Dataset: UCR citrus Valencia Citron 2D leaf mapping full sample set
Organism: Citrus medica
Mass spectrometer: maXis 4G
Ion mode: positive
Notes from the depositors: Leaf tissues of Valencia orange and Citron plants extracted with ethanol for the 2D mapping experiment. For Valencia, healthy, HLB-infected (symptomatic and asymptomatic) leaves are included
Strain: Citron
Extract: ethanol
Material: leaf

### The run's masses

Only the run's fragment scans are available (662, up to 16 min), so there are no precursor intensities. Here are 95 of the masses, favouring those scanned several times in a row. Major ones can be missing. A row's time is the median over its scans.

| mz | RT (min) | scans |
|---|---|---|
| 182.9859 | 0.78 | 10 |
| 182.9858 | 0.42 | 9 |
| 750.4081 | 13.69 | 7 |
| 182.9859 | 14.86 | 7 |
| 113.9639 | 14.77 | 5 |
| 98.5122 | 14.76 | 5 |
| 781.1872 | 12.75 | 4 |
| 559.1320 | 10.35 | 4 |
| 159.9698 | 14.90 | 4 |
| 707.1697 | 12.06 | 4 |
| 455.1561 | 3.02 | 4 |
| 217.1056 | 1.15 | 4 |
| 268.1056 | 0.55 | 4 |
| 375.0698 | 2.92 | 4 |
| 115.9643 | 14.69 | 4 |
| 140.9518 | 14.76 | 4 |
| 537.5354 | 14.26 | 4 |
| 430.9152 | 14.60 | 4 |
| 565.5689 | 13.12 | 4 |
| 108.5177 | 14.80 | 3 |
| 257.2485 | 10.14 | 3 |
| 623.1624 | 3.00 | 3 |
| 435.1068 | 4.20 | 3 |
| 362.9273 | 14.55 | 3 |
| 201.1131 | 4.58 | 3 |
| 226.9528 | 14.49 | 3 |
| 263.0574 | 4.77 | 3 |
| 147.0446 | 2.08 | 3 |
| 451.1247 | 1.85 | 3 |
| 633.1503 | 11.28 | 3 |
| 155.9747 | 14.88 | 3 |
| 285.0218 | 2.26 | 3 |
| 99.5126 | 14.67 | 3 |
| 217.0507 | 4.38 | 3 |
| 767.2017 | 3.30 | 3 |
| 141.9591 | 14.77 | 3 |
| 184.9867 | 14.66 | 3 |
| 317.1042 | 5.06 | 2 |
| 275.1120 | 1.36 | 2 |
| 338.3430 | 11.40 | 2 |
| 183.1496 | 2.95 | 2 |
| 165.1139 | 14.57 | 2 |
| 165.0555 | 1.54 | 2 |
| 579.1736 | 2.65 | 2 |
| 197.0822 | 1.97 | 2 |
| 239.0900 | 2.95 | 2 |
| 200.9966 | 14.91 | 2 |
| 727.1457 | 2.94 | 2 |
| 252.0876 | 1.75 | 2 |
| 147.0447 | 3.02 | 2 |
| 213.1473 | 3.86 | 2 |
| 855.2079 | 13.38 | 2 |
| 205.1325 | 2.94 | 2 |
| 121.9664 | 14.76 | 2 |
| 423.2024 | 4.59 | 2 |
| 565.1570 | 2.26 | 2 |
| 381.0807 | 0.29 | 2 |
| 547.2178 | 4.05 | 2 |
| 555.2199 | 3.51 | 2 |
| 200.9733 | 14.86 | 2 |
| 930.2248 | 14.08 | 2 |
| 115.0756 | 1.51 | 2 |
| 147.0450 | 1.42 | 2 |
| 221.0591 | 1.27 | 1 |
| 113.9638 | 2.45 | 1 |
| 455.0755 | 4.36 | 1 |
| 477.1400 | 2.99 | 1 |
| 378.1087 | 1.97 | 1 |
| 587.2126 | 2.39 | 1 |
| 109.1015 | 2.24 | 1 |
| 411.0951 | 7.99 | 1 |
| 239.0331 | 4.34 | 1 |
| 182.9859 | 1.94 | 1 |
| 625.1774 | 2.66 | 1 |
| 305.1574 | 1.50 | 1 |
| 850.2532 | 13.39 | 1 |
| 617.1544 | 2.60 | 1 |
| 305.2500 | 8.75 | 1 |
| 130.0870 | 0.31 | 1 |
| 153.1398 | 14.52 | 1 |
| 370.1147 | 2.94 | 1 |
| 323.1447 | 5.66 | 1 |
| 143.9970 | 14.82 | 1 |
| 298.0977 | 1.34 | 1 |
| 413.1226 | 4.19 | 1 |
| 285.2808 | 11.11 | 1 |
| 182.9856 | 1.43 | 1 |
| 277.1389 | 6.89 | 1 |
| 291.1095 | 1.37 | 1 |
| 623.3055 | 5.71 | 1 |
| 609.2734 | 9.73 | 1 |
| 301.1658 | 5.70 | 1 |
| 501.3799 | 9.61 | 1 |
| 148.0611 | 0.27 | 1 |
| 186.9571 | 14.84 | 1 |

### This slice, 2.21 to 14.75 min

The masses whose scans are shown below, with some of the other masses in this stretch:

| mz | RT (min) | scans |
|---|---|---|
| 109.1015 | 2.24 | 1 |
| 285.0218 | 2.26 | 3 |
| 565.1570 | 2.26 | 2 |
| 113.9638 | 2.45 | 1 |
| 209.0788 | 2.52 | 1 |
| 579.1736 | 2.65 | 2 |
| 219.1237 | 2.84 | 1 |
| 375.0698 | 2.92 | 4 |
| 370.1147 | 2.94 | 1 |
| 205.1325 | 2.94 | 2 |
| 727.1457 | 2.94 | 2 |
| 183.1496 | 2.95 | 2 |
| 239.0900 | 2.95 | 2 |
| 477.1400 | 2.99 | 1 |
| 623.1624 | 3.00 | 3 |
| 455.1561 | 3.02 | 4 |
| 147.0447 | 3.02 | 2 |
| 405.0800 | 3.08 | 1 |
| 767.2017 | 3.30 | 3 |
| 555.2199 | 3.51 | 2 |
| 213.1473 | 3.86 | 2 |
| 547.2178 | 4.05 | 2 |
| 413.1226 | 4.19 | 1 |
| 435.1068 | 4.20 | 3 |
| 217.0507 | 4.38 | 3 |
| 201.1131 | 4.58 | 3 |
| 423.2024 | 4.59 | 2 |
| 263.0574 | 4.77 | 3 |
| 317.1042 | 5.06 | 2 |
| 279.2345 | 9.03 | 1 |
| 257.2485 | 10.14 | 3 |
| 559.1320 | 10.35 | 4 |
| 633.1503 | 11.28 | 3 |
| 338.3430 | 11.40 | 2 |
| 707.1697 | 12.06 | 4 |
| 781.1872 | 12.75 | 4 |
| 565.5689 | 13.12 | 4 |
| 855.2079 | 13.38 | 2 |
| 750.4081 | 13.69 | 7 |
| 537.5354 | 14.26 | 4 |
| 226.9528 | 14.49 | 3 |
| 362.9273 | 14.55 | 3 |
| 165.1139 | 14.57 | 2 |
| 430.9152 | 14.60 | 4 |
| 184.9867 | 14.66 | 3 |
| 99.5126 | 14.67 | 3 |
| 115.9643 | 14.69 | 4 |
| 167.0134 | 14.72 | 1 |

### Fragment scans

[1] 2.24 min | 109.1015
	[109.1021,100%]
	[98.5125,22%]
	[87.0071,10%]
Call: Ion formula probably C8H13+. This scan alone may not settle the call.

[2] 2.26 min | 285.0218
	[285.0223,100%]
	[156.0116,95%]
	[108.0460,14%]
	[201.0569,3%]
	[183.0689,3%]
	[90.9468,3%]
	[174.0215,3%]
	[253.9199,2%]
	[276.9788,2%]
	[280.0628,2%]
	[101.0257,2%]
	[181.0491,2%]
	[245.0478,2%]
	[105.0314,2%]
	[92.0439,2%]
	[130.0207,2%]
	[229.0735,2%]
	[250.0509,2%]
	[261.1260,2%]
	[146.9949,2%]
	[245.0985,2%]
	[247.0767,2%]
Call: [M+H]+ of C10H9ClN4O2S; best candidate, uncertain: Sulfaclozine, Nc1ccc(S(=O)(=O)Nc2cncc(Cl)n2)cc1. (p = 0.56). Class: Benzene and substituted derivatives.
Structure candidates for C10H9ClN4O2S [M+H]+, most likely first: Sulfaclozine, Nc1ccc(S(=O)(=O)Nc2cncc(Cl)n2)cc1: 0.56 | Sulfachloropyridazine, Nc1ccc(S(=O)(=O)Nc2ccc(Cl)nn2)cc1: 0.32 | sulfachlorpyrazine, Nc1ccc(S(=O)(=O)Nc2cnc(Cl)cn2)cc1: 0.04 | something else: 0.08
Fragment ions: 156.0116 C6H6NO2S+ (C4H4ClN3 lost) | 285.0223 C10H10ClN4O2S+ (precursor)

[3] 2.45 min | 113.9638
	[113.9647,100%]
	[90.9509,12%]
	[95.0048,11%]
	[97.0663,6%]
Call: Reads as inorganic or metal-containing ion. This scan alone may not settle the call. (p = 0.75)

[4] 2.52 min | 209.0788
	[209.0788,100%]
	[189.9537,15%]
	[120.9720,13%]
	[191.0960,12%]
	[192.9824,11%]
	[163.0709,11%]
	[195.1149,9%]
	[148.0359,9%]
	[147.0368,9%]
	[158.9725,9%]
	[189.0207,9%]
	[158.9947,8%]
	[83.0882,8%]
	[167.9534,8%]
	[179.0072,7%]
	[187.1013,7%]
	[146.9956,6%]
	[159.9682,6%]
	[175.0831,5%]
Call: Ion formula probably C9H14NaO4+. Another ion of the same compound would help confirm this.

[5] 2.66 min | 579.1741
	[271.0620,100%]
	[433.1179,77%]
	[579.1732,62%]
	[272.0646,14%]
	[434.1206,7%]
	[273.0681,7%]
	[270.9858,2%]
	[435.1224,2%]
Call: Ion formula C27H31O14+; adduct and structure open. This scan alone may not settle the call.

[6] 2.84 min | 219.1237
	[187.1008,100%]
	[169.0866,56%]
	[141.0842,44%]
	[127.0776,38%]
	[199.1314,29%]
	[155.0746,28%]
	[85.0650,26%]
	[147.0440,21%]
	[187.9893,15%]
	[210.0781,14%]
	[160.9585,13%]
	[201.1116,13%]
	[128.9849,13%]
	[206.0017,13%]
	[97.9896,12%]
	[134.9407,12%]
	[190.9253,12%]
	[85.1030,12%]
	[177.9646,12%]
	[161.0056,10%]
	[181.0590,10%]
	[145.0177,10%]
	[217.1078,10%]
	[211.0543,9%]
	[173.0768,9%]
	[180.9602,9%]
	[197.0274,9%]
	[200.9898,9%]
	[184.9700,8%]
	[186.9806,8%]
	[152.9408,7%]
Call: Ion formula C10H19O5+; adduct and structure open. This scan alone may not settle the call. Much of the strong signal is not assigned to this ion.

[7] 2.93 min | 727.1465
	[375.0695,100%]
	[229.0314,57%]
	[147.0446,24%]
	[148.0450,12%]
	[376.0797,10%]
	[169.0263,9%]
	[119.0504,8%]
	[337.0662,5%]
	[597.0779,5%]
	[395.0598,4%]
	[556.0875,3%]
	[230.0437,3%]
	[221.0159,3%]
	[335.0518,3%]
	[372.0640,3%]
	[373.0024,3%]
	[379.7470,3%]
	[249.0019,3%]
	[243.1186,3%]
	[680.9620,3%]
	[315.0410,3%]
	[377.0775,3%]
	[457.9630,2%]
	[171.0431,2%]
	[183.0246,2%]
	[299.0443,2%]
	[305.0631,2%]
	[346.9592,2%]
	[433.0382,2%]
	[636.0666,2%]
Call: Ion formula probably C32H32NaO18+. (p = 0.84).
Fragment ions: 147.0446 C9H7O2+ | 169.0263 C9H6NaO2+ | 229.0314 C7H10NaO7+

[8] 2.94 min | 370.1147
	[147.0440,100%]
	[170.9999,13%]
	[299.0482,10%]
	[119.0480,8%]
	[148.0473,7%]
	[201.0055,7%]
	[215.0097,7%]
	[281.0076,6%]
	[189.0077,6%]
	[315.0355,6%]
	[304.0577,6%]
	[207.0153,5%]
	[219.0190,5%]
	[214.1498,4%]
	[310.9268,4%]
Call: Likely formula C16H16O9 ([M+NH4]+, ion C16H20NO9+). (p = 0.74).
Structure candidates for C16H16O9 [M+NH4]+, most likely first: COC(=O)CC(C(=O)O)C(OC(=O)C=Cc1ccc(O)cc1)C(=O)O: 0.13 | COC(=O)C(CC(=O)O)C(OC(=O)C=Cc1ccc(O)cc1)C(=O)O (in silico): 0.05 | something else: 0.82
Fragment ions: 119.0480 C8H7O+ | 147.0440 C9H7O2+

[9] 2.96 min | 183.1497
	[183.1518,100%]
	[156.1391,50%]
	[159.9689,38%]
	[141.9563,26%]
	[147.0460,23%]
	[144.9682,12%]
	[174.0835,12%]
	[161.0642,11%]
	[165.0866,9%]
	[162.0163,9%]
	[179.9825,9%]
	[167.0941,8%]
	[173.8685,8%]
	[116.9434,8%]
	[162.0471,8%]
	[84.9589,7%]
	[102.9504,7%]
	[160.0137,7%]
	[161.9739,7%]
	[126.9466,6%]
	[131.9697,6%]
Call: Losses from the precursor: HCN to 156.1391. No formula scored well. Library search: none.

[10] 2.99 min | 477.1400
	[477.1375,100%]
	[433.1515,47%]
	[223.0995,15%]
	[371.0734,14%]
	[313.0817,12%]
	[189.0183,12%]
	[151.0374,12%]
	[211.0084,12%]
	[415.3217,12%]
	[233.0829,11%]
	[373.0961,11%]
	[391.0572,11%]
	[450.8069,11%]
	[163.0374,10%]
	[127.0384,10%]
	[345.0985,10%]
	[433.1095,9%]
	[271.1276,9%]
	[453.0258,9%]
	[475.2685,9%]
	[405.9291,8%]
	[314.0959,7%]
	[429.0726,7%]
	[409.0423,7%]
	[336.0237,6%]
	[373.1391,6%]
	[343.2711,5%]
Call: Ion formula C21H26NaO11+; adduct and structure open. Another ion of the same compound would help confirm this.

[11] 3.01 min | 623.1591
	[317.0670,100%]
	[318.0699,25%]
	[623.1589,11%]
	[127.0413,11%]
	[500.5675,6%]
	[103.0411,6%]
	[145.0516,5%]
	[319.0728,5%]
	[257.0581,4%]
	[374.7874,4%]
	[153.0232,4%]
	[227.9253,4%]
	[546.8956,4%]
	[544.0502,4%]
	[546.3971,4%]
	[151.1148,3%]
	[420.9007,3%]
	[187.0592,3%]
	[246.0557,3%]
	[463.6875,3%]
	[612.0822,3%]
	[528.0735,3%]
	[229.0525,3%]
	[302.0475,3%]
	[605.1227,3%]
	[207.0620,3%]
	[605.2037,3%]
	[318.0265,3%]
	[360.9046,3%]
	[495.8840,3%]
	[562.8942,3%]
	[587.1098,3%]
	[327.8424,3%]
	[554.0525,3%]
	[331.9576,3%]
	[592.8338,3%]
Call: Likely formula C28H30O16 ([M+H]+, ion C28H31O16+). This scan alone may not settle the call. (p = 0.74).
Fragment ions: 317.0670 C16H13O7+ | 623.1589 C28H31O16+ (precursor)

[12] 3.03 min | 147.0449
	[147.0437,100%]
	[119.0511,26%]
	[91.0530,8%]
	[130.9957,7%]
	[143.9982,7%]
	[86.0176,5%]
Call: Ion formula C9H7O2+; adduct and structure open. This scan alone may not settle the call.

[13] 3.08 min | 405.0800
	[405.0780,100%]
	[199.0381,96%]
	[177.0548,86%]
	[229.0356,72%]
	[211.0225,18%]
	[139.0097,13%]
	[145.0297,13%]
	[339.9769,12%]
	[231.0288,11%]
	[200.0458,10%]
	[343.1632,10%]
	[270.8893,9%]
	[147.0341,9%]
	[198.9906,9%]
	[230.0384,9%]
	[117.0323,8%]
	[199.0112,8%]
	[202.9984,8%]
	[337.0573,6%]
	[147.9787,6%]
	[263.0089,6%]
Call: Likely formula C17H18O10 ([M+Na]+, ion C17H18NaO10+). This scan alone may not settle the call. (p = 0.89).
Structure candidates for C17H18O10 [M+Na]+, most likely first: COC(=O)C(CC(=O)O)C(OC(=O)C=Cc1ccc(O)c(OC)c1)C(=O)O (in silico): 0.08 | COC(=O)C(O)C1OC(=O)C(O)C1OC(=O)C=Cc1ccc(O)c(OC)c1: 0.06 | COC(=O)CC(C(=O)O)C(OC(=O)C=Cc1ccc(O)c(OC)c1)C(=O)O (in silico): 0.03 | something else: 0.83
Fragment ions: 117.0323 C8H5O+ | 177.0548 C10H9O3+ | 199.0381 C12H7O3+ | 231.0288 C12H7O5+ (C5H11NaO5 lost) | 337.0573 C15H13O9+ (C2H5NaO lost) | 405.0780 C17H18NaO10+ (precursor)

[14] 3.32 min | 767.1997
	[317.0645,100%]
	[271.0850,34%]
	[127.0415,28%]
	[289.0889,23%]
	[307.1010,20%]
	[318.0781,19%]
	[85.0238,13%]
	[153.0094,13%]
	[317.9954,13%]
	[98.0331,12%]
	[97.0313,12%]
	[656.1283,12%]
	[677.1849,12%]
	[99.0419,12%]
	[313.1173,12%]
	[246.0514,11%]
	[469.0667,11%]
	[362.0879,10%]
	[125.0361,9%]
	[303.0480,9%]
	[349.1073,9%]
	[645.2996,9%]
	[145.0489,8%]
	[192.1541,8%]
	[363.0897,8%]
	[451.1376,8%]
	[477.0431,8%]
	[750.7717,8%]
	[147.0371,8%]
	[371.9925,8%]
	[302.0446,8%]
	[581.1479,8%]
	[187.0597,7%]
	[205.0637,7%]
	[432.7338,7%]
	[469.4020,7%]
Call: Ion formula probably C32H40NaO20+. (p = 0.80).
Fragment ions: 99.0419 C3H8NaO2+ | 145.0489 C6H9O4+ | 187.0597 C8H11O5+ | 205.0637 C15H9O+ | 313.1173 C20H18NaO2+

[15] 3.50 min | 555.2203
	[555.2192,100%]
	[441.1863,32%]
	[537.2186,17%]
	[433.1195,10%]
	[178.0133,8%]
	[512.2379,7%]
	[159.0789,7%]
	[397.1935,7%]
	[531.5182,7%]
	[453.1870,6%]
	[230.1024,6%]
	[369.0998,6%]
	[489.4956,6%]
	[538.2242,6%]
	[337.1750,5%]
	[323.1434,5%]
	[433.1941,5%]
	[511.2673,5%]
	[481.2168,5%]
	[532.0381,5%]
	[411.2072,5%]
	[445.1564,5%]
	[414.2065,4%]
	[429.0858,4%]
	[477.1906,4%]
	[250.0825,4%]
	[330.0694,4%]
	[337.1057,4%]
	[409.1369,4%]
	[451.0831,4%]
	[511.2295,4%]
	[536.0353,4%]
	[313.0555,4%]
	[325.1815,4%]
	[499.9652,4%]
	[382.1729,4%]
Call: Ion formula probably C28H36NaO10+.

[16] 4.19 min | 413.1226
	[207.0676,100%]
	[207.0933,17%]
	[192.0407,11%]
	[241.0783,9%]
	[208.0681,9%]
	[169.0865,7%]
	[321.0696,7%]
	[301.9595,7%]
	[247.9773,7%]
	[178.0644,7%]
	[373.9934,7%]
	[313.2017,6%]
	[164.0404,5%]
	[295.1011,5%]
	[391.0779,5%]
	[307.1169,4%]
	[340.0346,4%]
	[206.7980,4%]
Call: Ion formula probably C22H21O8+. Another ion of the same compound would help confirm this. Much of the strong signal is not assigned to this ion.

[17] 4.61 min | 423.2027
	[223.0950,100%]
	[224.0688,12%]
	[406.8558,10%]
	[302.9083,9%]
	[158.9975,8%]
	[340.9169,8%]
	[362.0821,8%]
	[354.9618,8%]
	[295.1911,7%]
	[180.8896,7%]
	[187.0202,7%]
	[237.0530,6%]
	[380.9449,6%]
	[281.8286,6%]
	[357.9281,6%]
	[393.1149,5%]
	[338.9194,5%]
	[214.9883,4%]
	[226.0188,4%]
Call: Ion formula probably C20H32NaO8+. This scan alone may not settle the call. (p = 0.67).
Fragment ions: 187.0202 C5H8NaO6+ | 295.1911 C17H27O4+ (C3H5NaO4 lost)

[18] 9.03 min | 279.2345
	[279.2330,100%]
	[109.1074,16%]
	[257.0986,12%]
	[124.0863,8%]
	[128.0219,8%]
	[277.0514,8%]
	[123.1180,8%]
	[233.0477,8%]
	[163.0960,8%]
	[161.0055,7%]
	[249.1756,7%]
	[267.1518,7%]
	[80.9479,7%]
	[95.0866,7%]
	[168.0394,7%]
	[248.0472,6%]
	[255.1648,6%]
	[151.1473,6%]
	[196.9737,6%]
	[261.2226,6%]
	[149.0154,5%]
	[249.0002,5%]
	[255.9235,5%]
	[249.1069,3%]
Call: Losses from the precursor: H2O to 261.2226. No formula scored well. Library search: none.

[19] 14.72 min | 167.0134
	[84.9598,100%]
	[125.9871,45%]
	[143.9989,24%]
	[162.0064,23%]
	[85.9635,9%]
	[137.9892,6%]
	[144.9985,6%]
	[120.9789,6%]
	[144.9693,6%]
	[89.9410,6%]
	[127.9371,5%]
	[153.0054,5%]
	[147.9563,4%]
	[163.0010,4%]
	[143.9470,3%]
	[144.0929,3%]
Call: Reads as inorganic or metal-containing ion. (p = 0.80)

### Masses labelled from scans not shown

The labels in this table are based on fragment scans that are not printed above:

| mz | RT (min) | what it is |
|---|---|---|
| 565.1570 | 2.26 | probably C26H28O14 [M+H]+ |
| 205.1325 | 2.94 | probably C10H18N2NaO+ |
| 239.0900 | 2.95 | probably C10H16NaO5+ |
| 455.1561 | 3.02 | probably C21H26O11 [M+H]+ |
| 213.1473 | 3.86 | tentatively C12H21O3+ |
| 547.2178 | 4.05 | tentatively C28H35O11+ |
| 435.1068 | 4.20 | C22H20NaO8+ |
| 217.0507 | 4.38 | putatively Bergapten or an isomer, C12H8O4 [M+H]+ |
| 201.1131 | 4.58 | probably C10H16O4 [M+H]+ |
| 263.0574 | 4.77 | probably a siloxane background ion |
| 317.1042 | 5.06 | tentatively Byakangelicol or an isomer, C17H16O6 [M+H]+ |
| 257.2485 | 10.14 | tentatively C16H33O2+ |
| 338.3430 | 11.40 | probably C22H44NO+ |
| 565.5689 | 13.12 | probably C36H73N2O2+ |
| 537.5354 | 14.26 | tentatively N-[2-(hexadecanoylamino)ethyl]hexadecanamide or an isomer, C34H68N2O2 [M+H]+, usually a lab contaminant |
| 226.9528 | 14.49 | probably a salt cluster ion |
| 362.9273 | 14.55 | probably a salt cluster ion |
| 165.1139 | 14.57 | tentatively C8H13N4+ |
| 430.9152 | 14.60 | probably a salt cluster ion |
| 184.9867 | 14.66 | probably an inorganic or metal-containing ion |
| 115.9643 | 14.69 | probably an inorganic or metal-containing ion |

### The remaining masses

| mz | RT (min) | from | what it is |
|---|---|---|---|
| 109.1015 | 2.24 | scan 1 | tentatively C8H13+ |
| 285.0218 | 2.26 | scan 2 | tentatively Sulfaclozine, C10H9ClN4O2S [M+H]+, often an added standard |
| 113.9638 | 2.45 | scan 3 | probably an inorganic or metal-containing ion |
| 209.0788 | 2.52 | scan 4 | tentatively C9H14NaO4+ |
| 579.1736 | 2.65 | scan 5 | probably C27H31O14+ |
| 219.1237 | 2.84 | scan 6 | probably C10H19O5+ (the spectrum may be mixed) |
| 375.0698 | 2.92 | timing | probably [M+Na]+ of the molecule that gives 370.1147 (C16H16O9) |
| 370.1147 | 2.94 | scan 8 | probably C16H16O9 [M+NH4]+ |
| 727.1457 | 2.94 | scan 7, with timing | probably [2M+Na]+ of the molecule that gives 370.1147 (C16H16O9) |
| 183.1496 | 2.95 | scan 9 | unlabelled |
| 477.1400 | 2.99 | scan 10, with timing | probably [M+Na]+ of the molecule that gives 455.1561 (C21H26O11) |
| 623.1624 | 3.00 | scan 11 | probably C28H30O16 [M+H]+ |
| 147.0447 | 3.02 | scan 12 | probably C9H7O2+ |
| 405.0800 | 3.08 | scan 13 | probably C17H18O10 [M+Na]+ |
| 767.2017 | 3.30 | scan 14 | tentatively C32H40NaO20+ |
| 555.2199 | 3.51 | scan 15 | tentatively C28H36NaO10+ |
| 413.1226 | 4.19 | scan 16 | tentatively C22H21O8+ (the spectrum may be mixed) |
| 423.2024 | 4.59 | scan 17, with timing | probably [2M+Na]+ of the molecule that gives 201.1131 (C10H16O4) |
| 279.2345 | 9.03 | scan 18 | unlabelled |
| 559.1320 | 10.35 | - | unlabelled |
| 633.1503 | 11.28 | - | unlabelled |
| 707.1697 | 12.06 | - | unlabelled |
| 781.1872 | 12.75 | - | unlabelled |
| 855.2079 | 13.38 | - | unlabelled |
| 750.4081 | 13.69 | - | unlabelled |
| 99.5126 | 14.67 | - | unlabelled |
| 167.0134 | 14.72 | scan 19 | probably an inorganic or metal-containing ion |

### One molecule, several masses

- At 2.94 min, 3 masses probably come from one molecule, C16H16O9: 370.1147 [M+NH4]+, 375.0698 [M+Na]+ and 727.1457 [2M+Na]+.
- At 3.02 min, 2 masses probably come from one molecule, C21H26O11: 455.1561 [M+H]+ and 477.1400 [M+Na]+.
- At 4.58 min, 2 masses probably come from one molecule, C10H16O4: 201.1131 [M+H]+ and 423.2024 [2M+Na]+.